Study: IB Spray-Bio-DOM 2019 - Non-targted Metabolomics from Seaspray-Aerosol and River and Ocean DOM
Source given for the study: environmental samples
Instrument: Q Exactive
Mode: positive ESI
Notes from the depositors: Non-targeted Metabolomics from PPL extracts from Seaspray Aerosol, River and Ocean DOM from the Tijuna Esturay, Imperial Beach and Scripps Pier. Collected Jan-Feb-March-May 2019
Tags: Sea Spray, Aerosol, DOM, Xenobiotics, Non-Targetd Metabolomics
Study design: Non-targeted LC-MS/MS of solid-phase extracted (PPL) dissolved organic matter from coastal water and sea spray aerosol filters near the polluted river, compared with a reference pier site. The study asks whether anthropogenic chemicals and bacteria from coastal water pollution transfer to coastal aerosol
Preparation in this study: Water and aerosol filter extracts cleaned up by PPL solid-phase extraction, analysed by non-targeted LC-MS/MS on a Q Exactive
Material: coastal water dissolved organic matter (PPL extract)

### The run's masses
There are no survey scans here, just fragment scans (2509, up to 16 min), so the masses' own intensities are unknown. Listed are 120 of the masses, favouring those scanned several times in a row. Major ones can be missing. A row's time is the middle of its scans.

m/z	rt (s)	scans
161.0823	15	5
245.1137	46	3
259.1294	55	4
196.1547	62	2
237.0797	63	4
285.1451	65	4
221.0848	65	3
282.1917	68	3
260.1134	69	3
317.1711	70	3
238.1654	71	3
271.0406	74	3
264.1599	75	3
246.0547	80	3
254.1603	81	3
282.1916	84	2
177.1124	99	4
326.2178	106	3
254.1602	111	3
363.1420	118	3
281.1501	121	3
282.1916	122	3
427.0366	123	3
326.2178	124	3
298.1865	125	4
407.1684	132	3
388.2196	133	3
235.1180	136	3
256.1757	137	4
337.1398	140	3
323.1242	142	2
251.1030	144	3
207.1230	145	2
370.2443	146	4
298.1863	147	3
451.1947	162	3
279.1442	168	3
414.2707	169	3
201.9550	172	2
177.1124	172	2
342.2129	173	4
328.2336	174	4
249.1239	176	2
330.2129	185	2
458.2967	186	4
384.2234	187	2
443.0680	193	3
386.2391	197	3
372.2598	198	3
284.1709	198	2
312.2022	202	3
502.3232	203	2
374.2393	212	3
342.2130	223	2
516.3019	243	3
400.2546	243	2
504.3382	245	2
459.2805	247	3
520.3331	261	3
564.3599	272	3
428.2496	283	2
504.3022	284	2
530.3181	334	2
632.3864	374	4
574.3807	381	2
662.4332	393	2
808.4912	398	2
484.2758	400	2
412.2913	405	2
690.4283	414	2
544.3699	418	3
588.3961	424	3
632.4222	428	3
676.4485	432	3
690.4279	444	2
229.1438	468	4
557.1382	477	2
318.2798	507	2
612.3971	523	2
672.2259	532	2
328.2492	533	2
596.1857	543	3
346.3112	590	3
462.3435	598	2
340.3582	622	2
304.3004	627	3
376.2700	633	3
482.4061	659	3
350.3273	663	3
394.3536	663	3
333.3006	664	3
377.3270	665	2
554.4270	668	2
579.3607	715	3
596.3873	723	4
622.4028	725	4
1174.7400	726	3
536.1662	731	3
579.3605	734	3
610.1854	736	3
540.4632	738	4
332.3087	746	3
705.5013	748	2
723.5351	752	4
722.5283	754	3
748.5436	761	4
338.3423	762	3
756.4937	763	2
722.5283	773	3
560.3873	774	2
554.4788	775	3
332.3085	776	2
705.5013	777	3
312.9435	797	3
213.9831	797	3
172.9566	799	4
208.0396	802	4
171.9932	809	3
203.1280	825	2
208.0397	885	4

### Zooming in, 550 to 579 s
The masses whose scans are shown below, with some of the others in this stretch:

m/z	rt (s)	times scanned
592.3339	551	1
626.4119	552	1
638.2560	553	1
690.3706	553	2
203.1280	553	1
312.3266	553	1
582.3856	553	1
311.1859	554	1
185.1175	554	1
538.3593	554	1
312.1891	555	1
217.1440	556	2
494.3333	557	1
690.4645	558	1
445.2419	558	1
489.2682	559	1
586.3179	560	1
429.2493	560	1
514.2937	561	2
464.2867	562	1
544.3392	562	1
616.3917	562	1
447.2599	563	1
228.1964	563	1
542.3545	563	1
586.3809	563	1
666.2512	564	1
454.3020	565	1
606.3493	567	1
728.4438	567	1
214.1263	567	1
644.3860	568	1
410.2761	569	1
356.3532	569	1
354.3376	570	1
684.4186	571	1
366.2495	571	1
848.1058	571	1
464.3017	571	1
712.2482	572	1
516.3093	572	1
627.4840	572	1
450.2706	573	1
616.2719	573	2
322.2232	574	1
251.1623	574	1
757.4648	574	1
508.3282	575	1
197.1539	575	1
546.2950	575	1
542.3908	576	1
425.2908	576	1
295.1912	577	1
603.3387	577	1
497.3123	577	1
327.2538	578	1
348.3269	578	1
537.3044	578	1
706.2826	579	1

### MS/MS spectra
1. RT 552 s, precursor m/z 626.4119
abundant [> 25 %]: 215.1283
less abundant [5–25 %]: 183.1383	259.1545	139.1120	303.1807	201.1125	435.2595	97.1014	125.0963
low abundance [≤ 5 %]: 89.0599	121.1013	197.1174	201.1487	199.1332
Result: C30H60NO12+; most likely C30H56O12 as [M+NH4]+. No structure assigned. Confidence 0.99.
Annotated peaks: 435.2595 C21H39O9+; 303.1807 C15H27O6+; 259.1545 C13H23O5+; 215.1283 C11H19O4+; 201.1487 C11H21O3+; 201.1125 C10H17O4+; 199.1332 C11H19O3+; 197.1174 C11H17O3+; 183.1383 C11H19O2+; 139.1120 C9H15O+; 125.0963 C8H13O+; 121.1013 C9H13+; 97.1014 C7H13+; 89.0599 C4H9O2+

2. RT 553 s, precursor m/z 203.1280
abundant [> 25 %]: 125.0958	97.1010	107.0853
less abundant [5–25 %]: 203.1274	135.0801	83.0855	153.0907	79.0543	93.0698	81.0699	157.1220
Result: The ion is C10H19O4+. May be an in-source fragment. Confidence 1.00.
Annotated peaks: 203.1274 precursor; 157.1220 C9H17O2+; 153.0907 C9H13O2+; 135.0801 C9H11O+; 125.0958 C8H13O+; 107.0853 C8H11+; 97.1010 C7H13+; 93.0698 C7H9+; 83.0855 C6H11+; 81.0699 C6H9+; 79.0543 C6H7+

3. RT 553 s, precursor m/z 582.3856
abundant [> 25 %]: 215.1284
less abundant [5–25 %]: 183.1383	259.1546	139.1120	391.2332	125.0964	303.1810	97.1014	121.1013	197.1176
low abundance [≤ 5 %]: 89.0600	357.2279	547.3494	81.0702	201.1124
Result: C28H56NO11+; most likely C28H52O11 as [M+NH4]+. No structure assigned. Confidence 0.99.
Annotated peaks: 547.3494 C28H51O10+; 391.2332 C19H35O8+; 303.1810 C15H27O6+; 259.1546 C13H23O5+; 215.1284 C11H19O4+; 201.1124 C10H17O4+; 197.1176 C11H17O3+; 183.1383 C11H19O2+; 139.1120 C9H15O+; 125.0964 C8H13O+; 121.1013 C9H13+; 97.1014 C7H13+; 89.0600 C4H9O2+; 81.0702 C6H9+

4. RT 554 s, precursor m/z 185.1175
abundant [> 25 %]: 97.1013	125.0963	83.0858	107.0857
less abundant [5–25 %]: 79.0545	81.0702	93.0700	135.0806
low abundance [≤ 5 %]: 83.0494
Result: The ion is C10H17O3+. Confidence 1.00.
Annotated peaks: 135.0806 C9H11O+; 125.0963 C8H13O+; 107.0857 C8H11+; 97.1013 C7H13+; 93.0700 C7H9+; 83.0858 C6H11+; 83.0494 C5H7O+; 81.0702 C6H9+; 79.0545 C6H7+

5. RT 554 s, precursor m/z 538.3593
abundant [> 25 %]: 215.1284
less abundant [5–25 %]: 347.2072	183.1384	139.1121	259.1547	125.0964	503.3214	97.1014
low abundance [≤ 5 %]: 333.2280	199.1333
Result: C26H52NO10+; most likely C26H48O10 as [M+NH4]+. No structure assigned. Confidence 0.99.
Annotated peaks: 503.3214 C26H47O9+; 347.2072 C17H31O7+; 333.2280 C17H33O6+; 259.1547 C13H23O5+; 215.1284 C11H19O4+; 199.1333 C11H19O3+; 183.1384 C11H19O2+; 139.1121 C9H15O+; 125.0964 C8H13O+; 97.1014 C7H13+

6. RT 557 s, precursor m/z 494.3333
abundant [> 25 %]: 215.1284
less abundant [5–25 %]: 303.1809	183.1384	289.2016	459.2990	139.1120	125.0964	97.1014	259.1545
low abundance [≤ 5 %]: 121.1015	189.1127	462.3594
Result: C24H48NO9+; most likely C24H44O9 as [M+NH4]+. No structure assigned. Confidence 1.00.
Annotated peaks: 303.1809 C15H27O6+; 289.2016 C15H29O5+; 259.1545 C13H23O5+; 215.1284 C11H19O4+; 189.1127 C9H17O4+; 183.1384 C11H19O2+; 139.1120 C9H15O+; 125.0964 C8H13O+; 121.1015 C9H13+; 97.1014 C7H13+

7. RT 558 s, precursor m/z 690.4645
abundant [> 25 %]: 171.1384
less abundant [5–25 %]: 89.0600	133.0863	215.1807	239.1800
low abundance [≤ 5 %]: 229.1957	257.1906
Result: C32H68NO14+; most likely C32H64O14 as [M+NH4]+. No structure assigned. Confidence 0.99. Likely class: Fatty Acyls.
Annotated peaks: 257.1906 C18H25O+; 239.1800 C18H23+; 229.1957 C17H25+; 215.1807 C16H23+; 171.1384 C10H19O2+; 89.0600 C4H9O2+
Structure candidates for C32H64O14 [M+NH4]+, most likely first: CCCCCCCC(=O)OCCOCCOCCOCCOCCOCCOCCOCCOCCOCCOCCOCCO: 0.07; CCCCC(CC)C(=O)OCCOCCOCCOCCOCCOCCOCCOCCOCCOCCOCCOCCO: 0.04; other: 0.89

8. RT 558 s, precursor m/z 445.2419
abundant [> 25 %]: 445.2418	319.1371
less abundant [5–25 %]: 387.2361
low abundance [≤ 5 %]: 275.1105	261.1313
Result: C20H38NaO9+; most likely C20H38O9 as [M+Na]+. No structure assigned. Confidence 0.99.
Annotated peaks: 445.2418 precursor; 387.2361 C18H36NaO7+; 319.1371 C12H24NaO8+; 275.1105 C10H20NaO7+; 261.1313 C10H22NaO6+
Structure candidates for C20H38O9 [M+Na]+, most likely first: CCCCCCCC(=O)OCCOCCOCCOCCOCCOCC(=O)O: 0.45; CCCCC(CC)C(=O)OCCOCCOCCOCCOCCOCC(=O)O: 0.26; other: 0.29

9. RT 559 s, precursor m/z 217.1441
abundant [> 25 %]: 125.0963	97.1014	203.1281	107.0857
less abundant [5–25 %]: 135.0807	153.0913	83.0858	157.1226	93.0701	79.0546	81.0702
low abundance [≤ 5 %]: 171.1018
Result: C11H21O4+; most likely C11H20O4 as [M+H]+. No structure assigned. Confidence 1.00. Likely class: Fatty Acyls.
Annotated peaks: 203.1281 C10H19O4+; 171.1018 C9H15O3+; 157.1226 C9H17O2+; 153.0913 C9H13O2+; 135.0807 C9H11O+; 125.0963 C8H13O+; 107.0857 C8H11+; 97.1014 C7H13+; 93.0701 C7H9+; 83.0858 C6H11+; 81.0702 C6H9+; 79.0546 C6H7+
Structure candidates for C11H20O4 [M+H]+, most likely first: Dimethyl azelate, COC(=O)CCCCCCCC(=O)OC: 0.58; 10-Methoxy-10-oxodecanoic acid, COC(=O)CCCCCCCCC(=O)O: 0.04; other: 0.38

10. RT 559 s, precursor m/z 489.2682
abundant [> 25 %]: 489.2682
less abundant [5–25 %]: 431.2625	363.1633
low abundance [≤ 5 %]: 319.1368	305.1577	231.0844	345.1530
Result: C22H42NaO10+; most likely C22H42O10 as [M+Na]+. No structure assigned. Confidence 0.99. Likely class: Carboxylic acids and derivatives.
Annotated peaks: 489.2682 precursor; 431.2625 C20H40NaO8+; 363.1633 C14H28NaO9+; 345.1530 C14H26NaO8+; 319.1368 C12H24NaO8+; 305.1577 C12H26NaO7+; 231.0844 C8H16NaO6+
Structure candidates for C22H42O10 [M+Na]+, most likely first: CCCCCCCC(=O)OCCOCCOCCOCCOCCOCCOCC(=O)O: 0.43; CCCCC(CC)C(=O)OCCOCCOCCOCCOCCOCCOCC(=O)O: 0.28; other: 0.29

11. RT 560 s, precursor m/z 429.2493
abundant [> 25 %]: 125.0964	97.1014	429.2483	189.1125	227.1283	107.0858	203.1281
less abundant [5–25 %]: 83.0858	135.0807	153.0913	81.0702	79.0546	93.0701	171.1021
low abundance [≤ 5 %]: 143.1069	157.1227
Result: The ion is C22H37O8+. Confidence 1.00.
Annotated peaks: 429.2483 precursor; 227.1283 C12H19O4+; 203.1281 C10H19O4+; 189.1125 C9H17O4+; 171.1021 C9H15O3+; 157.1227 C9H17O2+; 153.0913 C9H13O2+; 143.1069 C8H15O2+; 135.0807 C9H11O+; 125.0964 C8H13O+; 107.0858 C8H11+; 97.1014 C7H13+; 93.0701 C7H9+; 83.0858 C6H11+; 81.0702 C6H9+; 79.0546 C6H7+

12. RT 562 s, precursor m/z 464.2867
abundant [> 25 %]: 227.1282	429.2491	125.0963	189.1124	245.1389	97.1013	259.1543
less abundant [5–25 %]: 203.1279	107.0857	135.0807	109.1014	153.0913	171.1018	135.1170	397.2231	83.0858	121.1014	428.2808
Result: C22H42NO9+; most likely C22H38O9 as [M+NH4]+. No structure assigned. Confidence 0.99.
Annotated peaks: 429.2491 C22H37O8+; 397.2231 C21H33O7+; 259.1543 C13H23O5+; 245.1389 C12H21O5+; 227.1282 C12H19O4+; 203.1279 C10H19O4+; 189.1124 C9H17O4+; 171.1018 C9H15O3+; 153.0913 C9H13O2+; 135.1170 C10H15+; 135.0807 C9H11O+; 125.0963 C8H13O+; 121.1014 C9H13+; 109.1014 C8H13+; 107.0857 C8H11+; 97.1013 C7H13+; 83.0858 C6H11+
Structure candidates for C22H38O9 [M+NH4]+, most likely first: COC(=O)CCCCCCCC(=O)OCC(O)COC(=O)CCCCCCCC(=O)O (in silico): 0.05; COC(=O)CCCCCCCC(=O)OC(CO)COC(=O)CCCCCCCC(=O)O (in silico): 0.04; COC(=O)CCCCCCCC(=O)OCC(CO)OC(=O)CCCCCCCC(=O)O (in silico): 0.04; other: 0.87

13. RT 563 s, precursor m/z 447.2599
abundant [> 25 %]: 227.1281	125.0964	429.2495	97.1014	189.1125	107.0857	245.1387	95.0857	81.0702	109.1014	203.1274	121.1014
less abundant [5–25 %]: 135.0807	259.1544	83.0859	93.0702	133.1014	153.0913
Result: Comes out with scan 12, and the two masses fit one molecule, C22H38O9, as [M+NH4]+ there and [M+H]+ here. So this ion is probably C22H39O9+.
Annotated peaks: 429.2495 C22H37O8+; 259.1544 C13H23O5+; 245.1387 C12H21O5+; 227.1281 C12H19O4+; 203.1274 C10H19O4+; 189.1125 C9H17O4+; 153.0913 C9H13O2+; 135.0807 C9H11O+; 125.0964 C8H13O+; 121.1014 C9H13+; 109.1014 C8H13+; 107.0857 C8H11+; 97.1014 C7H13+; 95.0857 C7H11+; 93.0702 C7H9+; 83.0859 C6H11+; 81.0702 C6H9+

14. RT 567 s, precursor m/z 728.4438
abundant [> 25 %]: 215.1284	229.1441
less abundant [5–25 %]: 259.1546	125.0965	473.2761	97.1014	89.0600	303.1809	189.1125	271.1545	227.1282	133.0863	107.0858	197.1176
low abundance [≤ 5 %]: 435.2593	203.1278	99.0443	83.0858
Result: C34H66NO15+; most likely C34H62O15 as [M+NH4]+. No structure assigned. A better scan would help confirm this. Confidence 0.71.
Annotated peaks: 435.2593 C21H39O9+; 303.1809 C15H27O6+; 271.1545 C14H23O5+; 259.1546 C13H23O5+; 229.1441 C12H21O4+; 227.1282 C12H19O4+; 215.1284 C11H19O4+; 203.1278 C10H19O4+; 197.1176 C11H17O3+; 189.1125 C9H17O4+; 125.0965 C8H13O+; 107.0858 C8H11+; 99.0443 C5H7O2+; 97.1014 C7H13+; 89.0600 C4H9O2+; 83.0858 C6H11+
Structure candidates for C34H62O15 [M+NH4]+, most likely first: O=C(O)CCCCCCCC(=O)OCCOCCOCCOCCOCCOCCOCCOCCOC(=O)CCCCCCCC(=O)O (in silico): 0.10; other: 0.90

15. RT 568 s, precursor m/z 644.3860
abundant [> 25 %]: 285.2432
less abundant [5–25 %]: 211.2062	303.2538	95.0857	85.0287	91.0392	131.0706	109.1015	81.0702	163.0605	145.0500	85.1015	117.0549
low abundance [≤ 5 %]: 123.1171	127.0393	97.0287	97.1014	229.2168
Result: Tentative composition C29H58NO14+.
Annotated peaks: 303.2538 C17H35O4+; 285.2432 C17H33O3+; 229.2168 C14H29O2+; 211.2062 C14H27O+; 163.0605 C6H11O5+; 145.0500 C6H9O4+; 131.0706 C6H11O3+; 127.0393 C6H7O3+; 123.1171 C9H15+; 117.0549 C5H9O3+; 109.1015 C8H13+; 97.1014 C7H13+; 97.0287 C5H5O2+; 95.0857 C7H11+; 91.0392 C3H7O3+; 85.1015 C6H13+; 85.0287 C4H5O2+; 81.0702 C6H9+

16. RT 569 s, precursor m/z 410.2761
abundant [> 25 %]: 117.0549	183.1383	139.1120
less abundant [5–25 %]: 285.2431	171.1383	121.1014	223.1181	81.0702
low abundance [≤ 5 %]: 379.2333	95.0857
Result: C19H40NO8+; most likely C19H36O8 as [M+NH4]+. No structure assigned. Confidence 0.87.
Annotated peaks: 379.2333 C18H35O8+; 285.2431 C17H33O3+; 223.1181 C9H19O6+; 183.1383 C11H19O2+; 171.1383 C10H19O2+; 139.1120 C9H15O+; 121.1014 C9H13+; 117.0549 C5H9O3+; 95.0857 C7H11+; 81.0702 C6H9+

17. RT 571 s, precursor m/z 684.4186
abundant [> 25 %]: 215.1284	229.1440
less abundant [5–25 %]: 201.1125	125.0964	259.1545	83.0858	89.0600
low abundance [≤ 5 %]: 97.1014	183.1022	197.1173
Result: Fragments with one fitting formula: 125.0964 C8H13O+, 89.0600 C4H9O2+, 83.0858 C6H11+. No confident formula. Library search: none.

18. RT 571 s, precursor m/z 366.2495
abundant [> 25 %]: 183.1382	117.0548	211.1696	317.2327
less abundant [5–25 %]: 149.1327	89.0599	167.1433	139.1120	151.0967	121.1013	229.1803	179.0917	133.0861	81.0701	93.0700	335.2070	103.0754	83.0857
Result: C17H36NO7+; most likely C17H32O7 as [M+NH4]+. No structure assigned. Confidence 0.93. Likely class: Carboxylic acids and derivatives. A better scan would help confirm this.
Annotated peaks: 335.2070 C16H31O7+; 229.1803 C13H25O3+; 183.1382 C11H19O2+; 179.0917 C7H15O5+; 167.1433 C11H19O+; 151.0967 C6H15O4+; 149.1327 C11H17+; 139.1120 C9H15O+; 121.1013 C9H13+; 117.0548 C5H9O3+; 103.0754 C5H11O2+; 93.0700 C7H9+; 89.0599 C4H9O2+; 83.0857 C6H11+; 81.0701 C6H9+

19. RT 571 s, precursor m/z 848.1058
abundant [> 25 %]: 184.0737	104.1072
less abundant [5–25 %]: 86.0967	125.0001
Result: Fragments with one fitting formula: 104.1072 C5H14NO+, 86.0967 C5H12N+. Commonly read as 104.1072 (choline), though other structures fit. No confident formula. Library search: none.

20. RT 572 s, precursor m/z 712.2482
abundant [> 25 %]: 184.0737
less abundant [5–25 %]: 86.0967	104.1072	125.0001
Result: Fragments with one fitting formula: 104.1072 C5H14NO+, 86.0967 C5H12N+. No confident formula. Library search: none.

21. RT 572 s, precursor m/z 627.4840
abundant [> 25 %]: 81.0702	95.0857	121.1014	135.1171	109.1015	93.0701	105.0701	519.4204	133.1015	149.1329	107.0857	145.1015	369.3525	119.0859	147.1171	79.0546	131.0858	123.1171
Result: C36H67O8+; most likely C36H66O8 as [M+H]+. No structure assigned. Confidence 0.84.
Annotated peaks: 149.1329 C11H17+; 147.1171 C11H15+; 145.1015 C11H13+; 135.1171 C10H15+; 131.0858 C10H11+; 123.1171 C9H15+; 121.1014 C9H13+; 119.0859 C9H11+; 109.1015 C8H13+; 107.0857 C8H11+; 105.0701 C8H9+; 95.0857 C7H11+; 93.0701 C7H9+; 81.0702 C6H9+; 79.0546 C6H7+

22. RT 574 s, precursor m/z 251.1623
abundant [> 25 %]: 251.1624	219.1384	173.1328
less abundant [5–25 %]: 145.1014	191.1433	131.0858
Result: The ion is C13H24NaO3+. Another ion of the same compound would help confirm this.

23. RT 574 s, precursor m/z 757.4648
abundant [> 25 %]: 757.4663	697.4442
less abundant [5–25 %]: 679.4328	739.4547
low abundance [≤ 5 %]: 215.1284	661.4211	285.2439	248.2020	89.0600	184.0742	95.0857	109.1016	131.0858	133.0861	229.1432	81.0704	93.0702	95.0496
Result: C42H65N2O10+; most likely C42H64N2O10 as [M+H]+. No structure assigned. Confidence 0.72.
Annotated peaks: 757.4663 precursor; 739.4547 C42H63N2O9+; 697.4442 C40H61N2O8+; 679.4328 C40H59N2O7+; 661.4211 C40H57N2O6+; 285.2439 C17H33O3+; 248.2020 C16H26NO+; 229.1432 C12H21O4+; 215.1284 C11H19O4+; 131.0858 C10H11+; 109.1016 C8H13+; 95.0857 C7H11+; 95.0496 C6H7O+; 93.0702 C7H9+; 81.0704 C6H9+

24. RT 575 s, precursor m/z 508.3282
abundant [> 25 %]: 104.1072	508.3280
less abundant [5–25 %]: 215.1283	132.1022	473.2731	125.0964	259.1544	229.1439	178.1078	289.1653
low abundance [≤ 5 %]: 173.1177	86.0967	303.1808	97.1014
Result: Tentatively CCC=CCC=CCC=CCC=CCC=CCC(=O)OCC(O)COC(OCC[N+](C)(C)C)C(=O)[O-] or a related isomer (C28H45NO7, [M+H]+). A better scan would help confirm this. Confidence 0.64.
Annotated peaks: 508.3280 precursor; 303.1808 C15H27O6+; 289.1653 C14H25O6+; 259.1544 C13H23O5+; 229.1439 C12H21O4+; 215.1283 C11H19O4+; 178.1078 C7H16NO4+; 173.1177 C9H17O3+; 132.1022 C6H14NO2+; 125.0964 C8H13O+; 104.1072 C5H14NO+; 97.1014 C7H13+; 86.0967 C5H12N+

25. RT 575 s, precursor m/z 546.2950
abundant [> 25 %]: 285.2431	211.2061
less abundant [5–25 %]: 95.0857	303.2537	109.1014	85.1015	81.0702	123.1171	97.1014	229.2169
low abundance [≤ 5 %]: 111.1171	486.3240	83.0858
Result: A weak lead: SQMG 14:0, C23H44O11S, [M+NH4]+. Confidence 0.67.
Annotated peaks: 303.2537 C17H35O4+; 285.2431 C17H33O3+; 229.2169 C14H29O2+; 211.2061 C14H27O+; 123.1171 C9H15+; 111.1171 C8H15+; 109.1014 C8H13+; 97.1014 C7H13+; 95.0857 C7H11+; 85.1015 C6H13+; 83.0858 C6H11+; 81.0702 C6H9+

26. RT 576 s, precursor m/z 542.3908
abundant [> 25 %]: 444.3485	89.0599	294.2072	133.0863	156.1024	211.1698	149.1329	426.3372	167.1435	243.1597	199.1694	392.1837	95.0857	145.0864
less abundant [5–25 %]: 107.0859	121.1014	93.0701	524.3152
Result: Tentative composition C26H56NO10+. The call may need more than this one scan. Confidence 0.66.
Annotated peaks: 294.2072 C17H28NO3+; 243.1597 C13H23O4+; 211.1698 C13H23O2+; 199.1694 C12H23O2+; 167.1435 C11H19O+; 156.1024 C8H14NO2+; 149.1329 C11H17+; 145.0864 C7H13O3+; 121.1014 C9H13+; 107.0859 C8H11+; 95.0857 C7H11+; 93.0701 C7H9+; 89.0599 C4H9O2+

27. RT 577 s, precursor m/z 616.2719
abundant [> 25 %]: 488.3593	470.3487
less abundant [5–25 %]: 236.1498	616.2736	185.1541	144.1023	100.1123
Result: Fragments with one fitting formula: 144.1023 C7H14NO2+, 100.1123 C6H14N+. No confident formula. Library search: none.

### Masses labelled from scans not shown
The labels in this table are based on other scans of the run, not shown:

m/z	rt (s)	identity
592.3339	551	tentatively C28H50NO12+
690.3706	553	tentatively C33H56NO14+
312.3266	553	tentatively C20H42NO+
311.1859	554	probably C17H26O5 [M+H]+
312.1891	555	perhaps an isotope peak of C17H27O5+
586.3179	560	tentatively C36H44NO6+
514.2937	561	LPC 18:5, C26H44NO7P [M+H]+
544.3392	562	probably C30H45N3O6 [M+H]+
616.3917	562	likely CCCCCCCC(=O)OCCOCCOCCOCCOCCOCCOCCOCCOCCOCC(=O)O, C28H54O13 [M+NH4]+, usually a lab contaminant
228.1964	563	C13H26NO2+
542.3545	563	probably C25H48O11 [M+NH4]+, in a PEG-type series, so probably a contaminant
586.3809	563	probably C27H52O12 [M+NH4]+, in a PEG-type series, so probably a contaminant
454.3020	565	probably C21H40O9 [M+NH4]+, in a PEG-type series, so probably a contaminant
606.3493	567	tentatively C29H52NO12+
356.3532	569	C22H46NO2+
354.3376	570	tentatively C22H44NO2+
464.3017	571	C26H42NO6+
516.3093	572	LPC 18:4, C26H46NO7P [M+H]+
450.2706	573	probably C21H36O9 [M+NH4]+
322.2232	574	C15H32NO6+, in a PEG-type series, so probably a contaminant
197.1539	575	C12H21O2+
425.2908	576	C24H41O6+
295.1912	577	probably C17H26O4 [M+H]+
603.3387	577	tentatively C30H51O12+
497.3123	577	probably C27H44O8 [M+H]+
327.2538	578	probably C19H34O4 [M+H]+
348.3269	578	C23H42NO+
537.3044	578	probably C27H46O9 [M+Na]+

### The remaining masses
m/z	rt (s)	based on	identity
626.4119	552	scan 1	probably C30H56O12 [M+NH4]+, in a PEG-type series, so probably a contaminant
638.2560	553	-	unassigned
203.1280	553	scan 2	C10H19O4+
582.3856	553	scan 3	probably C28H52O11 [M+NH4]+, in a PEG-type series, so probably a contaminant
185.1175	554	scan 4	C10H17O3+
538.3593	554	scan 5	probably C26H48O10 [M+NH4]+, in a PEG-type series, so probably a contaminant
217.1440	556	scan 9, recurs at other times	probably C11H20O4 [M+H]+ (perhaps background, or a peak's tail)
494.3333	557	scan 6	probably C24H44O9 [M+NH4]+, in a PEG-type series, so probably a contaminant
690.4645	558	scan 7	probably C32H64O14 [M+NH4]+
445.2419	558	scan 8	probably C20H38O9 [M+Na]+
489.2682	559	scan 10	probably C22H42O10 [M+Na]+
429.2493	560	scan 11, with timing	probably [M+H-H2O]+ of the molecule that gives 447.2599 (C22H38O9)
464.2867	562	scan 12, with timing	probably [M+NH4]+ of the molecule that gives 447.2599 (C22H38O9)
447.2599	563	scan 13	probably C22H38O9 [M+H]+
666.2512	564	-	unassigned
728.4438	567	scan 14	probably C34H62O15 [M+NH4]+
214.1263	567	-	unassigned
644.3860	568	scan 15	tentatively C29H58NO14+
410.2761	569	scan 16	probably C19H36O8 [M+NH4]+, in a PEG-type series, so probably a contaminant
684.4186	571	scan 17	unassigned
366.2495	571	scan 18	probably C17H32O7 [M+NH4]+, in a PEG-type series, so probably a contaminant
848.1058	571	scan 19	unassigned
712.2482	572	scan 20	unassigned
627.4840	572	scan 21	probably C36H66O8 [M+H]+
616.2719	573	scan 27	unassigned
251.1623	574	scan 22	probably C13H24NaO3+
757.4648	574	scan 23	probably C42H64N2O10 [M+H]+
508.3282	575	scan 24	tentatively CCC=CCC=CCC=CCC=CCC=CCC(=O)OCC(O)COC(OCC[N+](C)(C)C)C(=O)[O-] or an isomer, C28H45NO7 [M+H]+
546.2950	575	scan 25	tentatively SQMG 14:0, C23H44O11S [M+NH4]+
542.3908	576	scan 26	tentatively C26H56NO10+
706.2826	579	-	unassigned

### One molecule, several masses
- At 563 s, 3 masses probably come from one molecule, C22H38O9: 447.2599 [M+H]+, 464.2867 [M+NH4]+ and 429.2493 [M+H-H2O]+.